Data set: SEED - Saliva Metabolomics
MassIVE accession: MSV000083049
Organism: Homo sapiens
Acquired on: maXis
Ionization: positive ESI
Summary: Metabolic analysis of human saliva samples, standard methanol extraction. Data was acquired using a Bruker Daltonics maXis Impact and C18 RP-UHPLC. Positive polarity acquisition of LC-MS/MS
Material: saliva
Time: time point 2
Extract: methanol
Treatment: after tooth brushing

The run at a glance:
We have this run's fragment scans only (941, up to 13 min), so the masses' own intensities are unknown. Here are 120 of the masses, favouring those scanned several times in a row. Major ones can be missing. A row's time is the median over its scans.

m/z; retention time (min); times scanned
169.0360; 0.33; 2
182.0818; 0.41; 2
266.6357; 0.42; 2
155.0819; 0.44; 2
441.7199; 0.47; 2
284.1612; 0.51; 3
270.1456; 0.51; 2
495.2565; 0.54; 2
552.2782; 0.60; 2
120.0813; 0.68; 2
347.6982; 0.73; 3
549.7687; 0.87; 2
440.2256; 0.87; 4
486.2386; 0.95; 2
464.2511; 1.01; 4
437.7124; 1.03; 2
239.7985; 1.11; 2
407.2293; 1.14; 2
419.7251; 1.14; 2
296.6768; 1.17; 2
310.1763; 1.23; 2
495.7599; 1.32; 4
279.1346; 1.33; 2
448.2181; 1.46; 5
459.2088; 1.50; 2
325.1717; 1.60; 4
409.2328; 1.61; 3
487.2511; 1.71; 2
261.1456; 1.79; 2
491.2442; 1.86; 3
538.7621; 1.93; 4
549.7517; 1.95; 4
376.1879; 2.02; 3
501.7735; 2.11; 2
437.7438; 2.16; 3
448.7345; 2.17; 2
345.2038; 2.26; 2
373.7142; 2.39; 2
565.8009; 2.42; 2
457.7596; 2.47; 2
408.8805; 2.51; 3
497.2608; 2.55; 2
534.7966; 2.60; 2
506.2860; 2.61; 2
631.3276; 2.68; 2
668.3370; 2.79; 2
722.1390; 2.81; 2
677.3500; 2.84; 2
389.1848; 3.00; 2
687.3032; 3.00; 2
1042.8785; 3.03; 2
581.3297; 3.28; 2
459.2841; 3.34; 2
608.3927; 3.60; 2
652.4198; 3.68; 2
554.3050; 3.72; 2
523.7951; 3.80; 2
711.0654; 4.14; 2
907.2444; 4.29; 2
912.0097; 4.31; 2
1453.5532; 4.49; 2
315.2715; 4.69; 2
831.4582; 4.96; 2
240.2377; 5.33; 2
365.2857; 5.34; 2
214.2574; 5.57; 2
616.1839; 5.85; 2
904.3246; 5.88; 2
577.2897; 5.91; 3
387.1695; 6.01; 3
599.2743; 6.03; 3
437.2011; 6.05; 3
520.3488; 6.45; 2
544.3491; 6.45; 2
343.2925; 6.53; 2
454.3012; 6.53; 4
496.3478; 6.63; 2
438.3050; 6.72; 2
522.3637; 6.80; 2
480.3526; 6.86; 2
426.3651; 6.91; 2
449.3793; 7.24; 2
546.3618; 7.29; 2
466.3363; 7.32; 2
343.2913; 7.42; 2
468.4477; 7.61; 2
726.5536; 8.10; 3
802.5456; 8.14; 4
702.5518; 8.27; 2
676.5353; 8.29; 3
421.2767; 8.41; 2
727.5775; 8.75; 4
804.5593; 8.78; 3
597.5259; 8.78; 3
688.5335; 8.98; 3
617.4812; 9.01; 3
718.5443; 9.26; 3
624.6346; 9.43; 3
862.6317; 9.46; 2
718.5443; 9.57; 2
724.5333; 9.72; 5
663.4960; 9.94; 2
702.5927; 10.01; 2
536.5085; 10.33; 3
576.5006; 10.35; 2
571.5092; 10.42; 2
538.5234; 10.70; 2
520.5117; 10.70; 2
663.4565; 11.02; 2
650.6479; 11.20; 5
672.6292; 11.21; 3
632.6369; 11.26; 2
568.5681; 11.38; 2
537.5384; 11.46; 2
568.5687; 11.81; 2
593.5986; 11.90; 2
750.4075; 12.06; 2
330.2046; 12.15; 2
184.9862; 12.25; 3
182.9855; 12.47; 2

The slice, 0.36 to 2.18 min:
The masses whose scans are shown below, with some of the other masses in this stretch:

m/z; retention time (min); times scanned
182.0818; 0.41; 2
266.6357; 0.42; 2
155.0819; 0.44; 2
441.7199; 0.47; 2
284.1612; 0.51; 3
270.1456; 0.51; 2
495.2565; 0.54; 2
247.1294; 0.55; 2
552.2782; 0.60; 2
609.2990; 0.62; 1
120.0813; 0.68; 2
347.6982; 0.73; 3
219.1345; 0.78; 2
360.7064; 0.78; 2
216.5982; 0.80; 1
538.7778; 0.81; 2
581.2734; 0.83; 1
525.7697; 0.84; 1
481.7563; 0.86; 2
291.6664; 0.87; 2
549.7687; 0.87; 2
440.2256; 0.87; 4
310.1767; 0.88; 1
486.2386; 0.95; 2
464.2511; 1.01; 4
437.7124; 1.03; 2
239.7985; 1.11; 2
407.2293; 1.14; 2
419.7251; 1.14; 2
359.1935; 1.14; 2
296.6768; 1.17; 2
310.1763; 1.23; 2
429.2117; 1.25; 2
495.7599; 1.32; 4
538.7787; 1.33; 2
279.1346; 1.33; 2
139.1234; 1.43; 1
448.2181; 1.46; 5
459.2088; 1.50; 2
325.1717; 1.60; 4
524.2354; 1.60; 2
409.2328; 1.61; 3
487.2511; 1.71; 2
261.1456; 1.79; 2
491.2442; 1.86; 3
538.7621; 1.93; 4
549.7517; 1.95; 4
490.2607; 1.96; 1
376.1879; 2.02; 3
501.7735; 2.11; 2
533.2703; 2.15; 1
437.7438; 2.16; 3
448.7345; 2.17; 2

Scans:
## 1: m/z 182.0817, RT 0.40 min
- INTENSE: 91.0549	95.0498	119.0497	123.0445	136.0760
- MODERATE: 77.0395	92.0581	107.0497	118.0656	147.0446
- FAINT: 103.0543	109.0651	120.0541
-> Neutral formula C9H11NO3 ([M+H]+); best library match Tyrosine, SMILES c1(CC(N)C(=O)O)ccc(O)cc1. Isomers are not excluded. Belongs to Organic acids and derivatives > Carboxylic acids and derivatives.
Peaks:
  77.0395 C6H5+ phenyl
  91.0549 C7H7+ benzyl/tropylium
  95.0498 C6H7O+ from *c1ccc(O)cc1
  103.0543 C8H7+ (loss of CH5NO3)
  107.0497 C7H7O+ hydroxybenzyl
  109.0651 C7H9O+ from *Cc1ccc(O)cc1
  118.0656 C8H8N+ (loss of CH2O2 + H2O)
  119.0497 C8H7O+ (loss of CH5NO2)
  123.0445 C7H7O2+ (loss of C2H5NO)
  136.0760 C8H10NO+ tyrosine immonium
  147.0446 C9H7O2+ (loss of H2O + NH3)

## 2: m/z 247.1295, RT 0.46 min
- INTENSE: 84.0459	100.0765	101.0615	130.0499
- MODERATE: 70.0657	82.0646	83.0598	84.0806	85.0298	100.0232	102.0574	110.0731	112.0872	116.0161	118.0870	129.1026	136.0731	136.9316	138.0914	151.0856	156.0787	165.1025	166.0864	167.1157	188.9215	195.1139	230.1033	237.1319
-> Ion C10H19N2O5+, likely [M+H]+ of C10H18N2O5; structure open. (p = 0.95). Likely class: Carboxylic acids and derivatives.
Structure candidates for C10H18N2O5 [M+H]+, most likely first:
  0.23 2-(5-aminopentanoylamino)pentanedioic acid, NCCCCC(=O)NC(CCC(=O)O)C(=O)O
  0.07 gamma-glutamylvaline, CC(C)C(NC(=O)CCC(N)C(=O)O)C(=O)O
  0.70 something else
Peaks:
  70.0657 C4H8N+
  82.0646 C5H8N+
  83.0598 C4H7N2+
  84.0459 C4H6NO+
  84.0806 C5H10N+
  85.0298 C4H5O2+
  100.0765 C5H10NO+
  101.0615 C5H9O2+
  118.0870 C5H12NO2+
  129.1026 C6H13N2O+
  130.0499 C5H8NO3+
  138.0914 C8H12NO+
  165.1025 C9H13N2O+
  166.0864 C9H12NO2+
  230.1033 C10H16NO5+ (loss of NH3)

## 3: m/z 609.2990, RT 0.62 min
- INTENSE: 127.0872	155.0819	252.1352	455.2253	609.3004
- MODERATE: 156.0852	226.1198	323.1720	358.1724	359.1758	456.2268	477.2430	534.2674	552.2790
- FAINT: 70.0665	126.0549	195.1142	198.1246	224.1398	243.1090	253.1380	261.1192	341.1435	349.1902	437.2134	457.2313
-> Ion C26H41N8O9+, likely [M+H]+ of C26H40N8O9; structure open. (p = 0.99). Likely class: Polypeptides.
Structure candidates for C26H40N8O9 [M+H]+, most likely first:
  0.20 NCC(=O)N1CCCC1C(=O)N1CCCC1C(=O)N1CCCC1C(=O)NC(CCC(N)=O)C(=O)NCC(=O)NCC(=O)O (in silico)
  0.80 something else
Peaks:
  70.0665 C4H8N+
  126.0549 C6H8NO2+
  127.0872 C6H11N2O+
  155.0819 C7H11N2O2+
  195.1142 C10H15N2O2+
  226.1198 C10H16N3O3+
  252.1352 C12H18N3O3+
  477.2430 C17H33N8O8+
  534.2674 C24H36N7O7+ (loss of C2H5NO2)
  552.2790 C24H38N7O8+ (loss of C2H3NO)
  609.3004 precursor

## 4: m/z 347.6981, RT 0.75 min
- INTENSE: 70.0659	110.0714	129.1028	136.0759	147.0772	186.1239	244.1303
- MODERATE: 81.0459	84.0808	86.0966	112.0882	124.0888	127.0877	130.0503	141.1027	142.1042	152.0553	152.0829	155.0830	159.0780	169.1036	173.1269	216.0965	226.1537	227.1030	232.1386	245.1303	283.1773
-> By mass alone: 130.0503 C5H8NO3+, 86.0966 C5H12N+, 84.0808 C5H10N+, 81.0459 C4H5N2+, 70.0659 C4H8N+.

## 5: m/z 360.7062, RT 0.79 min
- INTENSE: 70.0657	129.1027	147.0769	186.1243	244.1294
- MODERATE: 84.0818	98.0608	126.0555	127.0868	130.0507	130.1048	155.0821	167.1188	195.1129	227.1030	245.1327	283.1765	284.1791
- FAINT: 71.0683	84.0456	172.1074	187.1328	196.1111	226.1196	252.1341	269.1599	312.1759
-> By mass alone: 147.0769 C5H11N2O3+, 130.0507 C5H8NO3+, 84.0818 C5H10N+, 70.0657 C4H8N+.

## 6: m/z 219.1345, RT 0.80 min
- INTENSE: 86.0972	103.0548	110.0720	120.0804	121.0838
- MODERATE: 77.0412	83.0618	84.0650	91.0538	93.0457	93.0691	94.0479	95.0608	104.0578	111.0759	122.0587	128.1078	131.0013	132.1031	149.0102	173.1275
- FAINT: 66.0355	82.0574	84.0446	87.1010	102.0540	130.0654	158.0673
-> Best ion formula, uncertain: C9H19N2O4+. (p = 0.74). Likely class: Carboxylic acids and derivatives.
Peaks:
  66.0355 C4H4N+
  83.0618 C4H7N2+
  84.0446 C4H6NO+
  86.0972 C5H12N+
  91.0538 C7H7+
  93.0457 C5H5N2+
  93.0691 C7H9+
  95.0608 C5H7N2+
  103.0548 C8H7+
  120.0804 C8H10N+
  128.1078 C7H14NO+ (loss of C2H5NO3)
  130.0654 C9H8N+
  132.1031 C6H14NO2+ (loss of C3H5NO2)

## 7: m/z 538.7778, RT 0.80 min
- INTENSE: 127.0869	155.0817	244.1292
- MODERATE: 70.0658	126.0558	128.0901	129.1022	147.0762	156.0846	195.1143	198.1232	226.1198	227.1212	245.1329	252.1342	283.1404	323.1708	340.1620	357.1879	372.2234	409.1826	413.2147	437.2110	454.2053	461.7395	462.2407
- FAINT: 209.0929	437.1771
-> By mass alone: 147.0762 C5H11N2O3+, 70.0658 C4H8N+.

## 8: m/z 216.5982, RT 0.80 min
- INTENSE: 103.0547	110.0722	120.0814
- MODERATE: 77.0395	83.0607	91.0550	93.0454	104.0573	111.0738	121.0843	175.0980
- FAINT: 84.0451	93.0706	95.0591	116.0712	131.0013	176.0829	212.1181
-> No confident match or formula.

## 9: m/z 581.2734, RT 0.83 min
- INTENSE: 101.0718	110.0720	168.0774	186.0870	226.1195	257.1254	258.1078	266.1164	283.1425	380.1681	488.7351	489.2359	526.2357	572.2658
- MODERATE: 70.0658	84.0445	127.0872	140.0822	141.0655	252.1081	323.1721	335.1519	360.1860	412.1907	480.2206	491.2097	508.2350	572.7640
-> By mass alone: 101.0718 C4H9N2O+, 84.0445 C4H6NO+, 70.0658 C4H8N+.

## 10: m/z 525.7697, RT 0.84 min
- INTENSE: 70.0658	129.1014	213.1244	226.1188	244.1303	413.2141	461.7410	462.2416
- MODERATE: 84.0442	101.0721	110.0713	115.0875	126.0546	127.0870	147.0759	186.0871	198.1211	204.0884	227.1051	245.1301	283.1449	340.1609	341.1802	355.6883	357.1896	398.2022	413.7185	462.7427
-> By mass alone: 115.0875 C5H11N2O+, 101.0721 C4H9N2O+, 70.0658 C4H8N+.

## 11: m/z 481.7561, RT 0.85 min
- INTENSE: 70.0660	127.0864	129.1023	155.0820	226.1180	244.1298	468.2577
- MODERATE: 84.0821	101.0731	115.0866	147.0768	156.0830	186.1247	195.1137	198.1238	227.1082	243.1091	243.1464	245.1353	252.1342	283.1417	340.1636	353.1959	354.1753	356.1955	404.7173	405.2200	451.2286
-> By mass alone: 147.0768 C5H11N2O3+, 115.0866 C5H11N2O+, 84.0821 C5H10N+, 70.0660 C4H8N+.

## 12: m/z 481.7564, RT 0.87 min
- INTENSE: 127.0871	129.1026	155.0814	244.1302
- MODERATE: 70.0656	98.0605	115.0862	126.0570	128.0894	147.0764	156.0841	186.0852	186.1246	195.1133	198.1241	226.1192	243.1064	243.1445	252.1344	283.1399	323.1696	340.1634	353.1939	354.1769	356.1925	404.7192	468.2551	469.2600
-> By mass alone: 147.0764 C5H11N2O3+, 126.0570 C6H8NO2+, 115.0862 C5H11N2O+, 70.0656 C4H8N+.

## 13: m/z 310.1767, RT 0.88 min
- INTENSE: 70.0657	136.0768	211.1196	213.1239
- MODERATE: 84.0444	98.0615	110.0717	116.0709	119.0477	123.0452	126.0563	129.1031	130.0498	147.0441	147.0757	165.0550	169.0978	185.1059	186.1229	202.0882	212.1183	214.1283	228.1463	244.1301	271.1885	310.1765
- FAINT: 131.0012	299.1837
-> Tentatively Pro-Pro-Pro, O=C(O)C1CCCN1C(=O)C1CCCN1C(=O)C1CCCN1 or a related isomer (C15H23N3O4, [M+H]+). (p = 0.60).
Peaks:
  70.0657 C4H8N+
  84.0444 C4H6NO+
  98.0615 C5H8NO+
  110.0717 C5H8N3+
  116.0709 C5H10NO2+
  123.0452 C7H7O2+
  126.0563 C6H8NO2+
  129.1031 C6H13N2O+
  130.0498 C5H8NO3+
  136.0768 C8H10NO+
  147.0441 C9H7O2+
  165.0550 C9H9O3+
  169.0978 C8H13N2O2+
  202.0882 C12H12NO2+
  212.1183 C13H14N3+
  213.1239 C10H17N2O3+ (loss of C5H7NO)
  244.1301 C10H18N3O4+ (loss of C5H6)
  310.1765 precursor

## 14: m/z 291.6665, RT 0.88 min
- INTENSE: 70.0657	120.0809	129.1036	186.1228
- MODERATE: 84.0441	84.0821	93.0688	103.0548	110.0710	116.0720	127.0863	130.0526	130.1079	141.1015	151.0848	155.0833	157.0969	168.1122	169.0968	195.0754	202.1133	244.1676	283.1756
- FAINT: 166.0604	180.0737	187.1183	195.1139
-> By mass alone: 84.0821 C5H10N+, 70.0657 C4H8N+.

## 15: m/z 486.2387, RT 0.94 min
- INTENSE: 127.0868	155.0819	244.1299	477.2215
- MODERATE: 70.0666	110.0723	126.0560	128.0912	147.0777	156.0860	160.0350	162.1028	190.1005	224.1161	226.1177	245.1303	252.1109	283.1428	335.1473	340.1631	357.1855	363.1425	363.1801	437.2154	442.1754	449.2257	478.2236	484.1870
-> Best ion formula, uncertain: C22H33N5NaO6+. This ion alone may not settle the call. (p = 0.65).
Peaks:
  70.0666 C4H8N+
  110.0723 C5H8N3+
  126.0560 C6H8NO2+
  127.0868 C6H11N2O+
  155.0819 C7H11N2O2+
  162.1028 C9H12N3+
  357.1855 C20H25N2O4+
  442.1754 C19H25N5NaO6+ (loss of C3H8)

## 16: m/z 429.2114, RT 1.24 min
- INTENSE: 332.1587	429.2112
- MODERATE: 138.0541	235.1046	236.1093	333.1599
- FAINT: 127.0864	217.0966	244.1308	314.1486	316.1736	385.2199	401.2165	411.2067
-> Ion C20H30N4NaO5+, likely [M+Na]+ of C20H30N4O5; structure open. (p = 0.96).
Structure candidates for C20H30N4O5 [M+Na]+, most likely first:
  0.20 O=C(O)C1CCCN1C(=O)C1CCCN1C(=O)C1CCCN1C(=O)C1CCCN1 (in silico)
  0.10 O=C(OC(=O)C1CCCN1C(=O)C1CCCN1)C1CCCN1C(=O)C1CCCN1
  0.70 something else
Peaks:
  127.0864 C6H11N2O+
  138.0541 C5H9NNaO2+
  217.0966 C10H14N2NaO2+
  314.1486 C15H21N3NaO3+
  332.1587 C15H23N3NaO4+ (loss of C5H7NO)
  401.2165 C19H30N4NaO4+ (loss of CO)
  429.2112 precursor

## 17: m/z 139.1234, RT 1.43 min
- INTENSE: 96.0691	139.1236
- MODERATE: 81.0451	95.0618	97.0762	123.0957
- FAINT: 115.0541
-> Ion C8H15N2+, likely [M+H]+ of C8H14N2; structure open. (p = 0.97).
Structure candidates, most likely first:
  0.18 C4mim, CCCCn1cc[n+](C)c1 as [M]+
  0.04 1-methyl-5-(2-methylpropyl)imidazole, CC(C)Cc1cncn1C as [M+H]+
  0.78 something else
Peaks:
  81.0451 C4H5N2+ (loss of C4H10)
  95.0618 C5H7N2+ (loss of C3H8)
  97.0762 C5H9N2+ (loss of C3H6)
  139.1236 precursor

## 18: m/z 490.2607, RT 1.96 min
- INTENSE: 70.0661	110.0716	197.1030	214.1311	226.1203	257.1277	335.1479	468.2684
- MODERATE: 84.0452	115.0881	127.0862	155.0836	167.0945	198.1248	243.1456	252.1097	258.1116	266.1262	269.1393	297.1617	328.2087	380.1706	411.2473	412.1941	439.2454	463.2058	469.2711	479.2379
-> Mass differences fit C6H10O5 to 328.2087. By mass alone: 115.0881 C5H11N2O+, 84.0452 C4H6NO+, 70.0661 C4H8N+.

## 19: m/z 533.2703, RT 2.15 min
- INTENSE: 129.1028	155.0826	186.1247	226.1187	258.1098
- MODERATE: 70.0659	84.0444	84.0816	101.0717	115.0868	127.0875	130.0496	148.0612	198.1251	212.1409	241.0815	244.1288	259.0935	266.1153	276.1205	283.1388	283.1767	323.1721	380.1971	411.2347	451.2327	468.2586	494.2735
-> By mass alone: 115.0868 C5H11N2O+, 101.0717 C4H9N2O+, 84.0816 C5H10N+, 70.0659 C4H8N+.

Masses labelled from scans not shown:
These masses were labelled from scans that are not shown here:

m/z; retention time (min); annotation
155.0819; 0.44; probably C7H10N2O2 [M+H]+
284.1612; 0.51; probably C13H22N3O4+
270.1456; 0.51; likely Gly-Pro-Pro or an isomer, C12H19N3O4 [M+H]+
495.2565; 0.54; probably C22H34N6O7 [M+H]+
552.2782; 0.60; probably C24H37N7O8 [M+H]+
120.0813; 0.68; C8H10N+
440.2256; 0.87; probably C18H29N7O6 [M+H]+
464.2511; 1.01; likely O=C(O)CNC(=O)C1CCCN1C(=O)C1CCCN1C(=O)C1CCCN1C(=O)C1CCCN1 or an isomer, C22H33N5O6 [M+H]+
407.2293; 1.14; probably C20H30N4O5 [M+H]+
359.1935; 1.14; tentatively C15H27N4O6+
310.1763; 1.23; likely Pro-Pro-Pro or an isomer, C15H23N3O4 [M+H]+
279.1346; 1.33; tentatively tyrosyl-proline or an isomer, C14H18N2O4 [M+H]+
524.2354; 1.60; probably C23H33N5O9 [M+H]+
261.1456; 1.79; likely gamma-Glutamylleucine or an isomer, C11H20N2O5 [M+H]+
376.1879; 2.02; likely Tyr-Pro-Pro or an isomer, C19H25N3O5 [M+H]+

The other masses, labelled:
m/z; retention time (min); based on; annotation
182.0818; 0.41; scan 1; putatively Tyrosine, C9H11NO3 [M+H]+
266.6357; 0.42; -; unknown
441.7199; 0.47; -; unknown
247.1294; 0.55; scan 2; probably C10H18N2O5 [M+H]+
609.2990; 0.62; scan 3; probably C26H40N8O9 [M+H]+
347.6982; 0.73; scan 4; unknown
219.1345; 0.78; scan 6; tentatively C9H19N2O4+
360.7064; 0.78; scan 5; unknown
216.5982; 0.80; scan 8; unknown
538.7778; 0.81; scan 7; unknown
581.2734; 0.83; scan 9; unknown
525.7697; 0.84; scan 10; unknown
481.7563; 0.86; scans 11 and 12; unknown
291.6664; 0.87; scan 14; unknown
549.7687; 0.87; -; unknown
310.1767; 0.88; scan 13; tentatively Pro-Pro-Pro or an isomer, C15H23N3O4 [M+H]+
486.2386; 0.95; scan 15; tentatively C22H33N5NaO6+
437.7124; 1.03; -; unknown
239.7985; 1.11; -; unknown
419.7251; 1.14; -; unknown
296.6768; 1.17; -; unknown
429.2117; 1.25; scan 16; probably C20H30N4O5 [M+Na]+
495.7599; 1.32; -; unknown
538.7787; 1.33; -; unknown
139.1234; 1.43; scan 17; probably C8H14N2 [M+H]+
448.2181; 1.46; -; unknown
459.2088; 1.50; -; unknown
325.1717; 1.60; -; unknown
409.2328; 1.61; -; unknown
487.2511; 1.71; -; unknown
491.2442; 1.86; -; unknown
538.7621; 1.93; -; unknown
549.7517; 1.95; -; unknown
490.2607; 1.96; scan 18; unknown
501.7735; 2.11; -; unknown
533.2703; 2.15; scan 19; unknown
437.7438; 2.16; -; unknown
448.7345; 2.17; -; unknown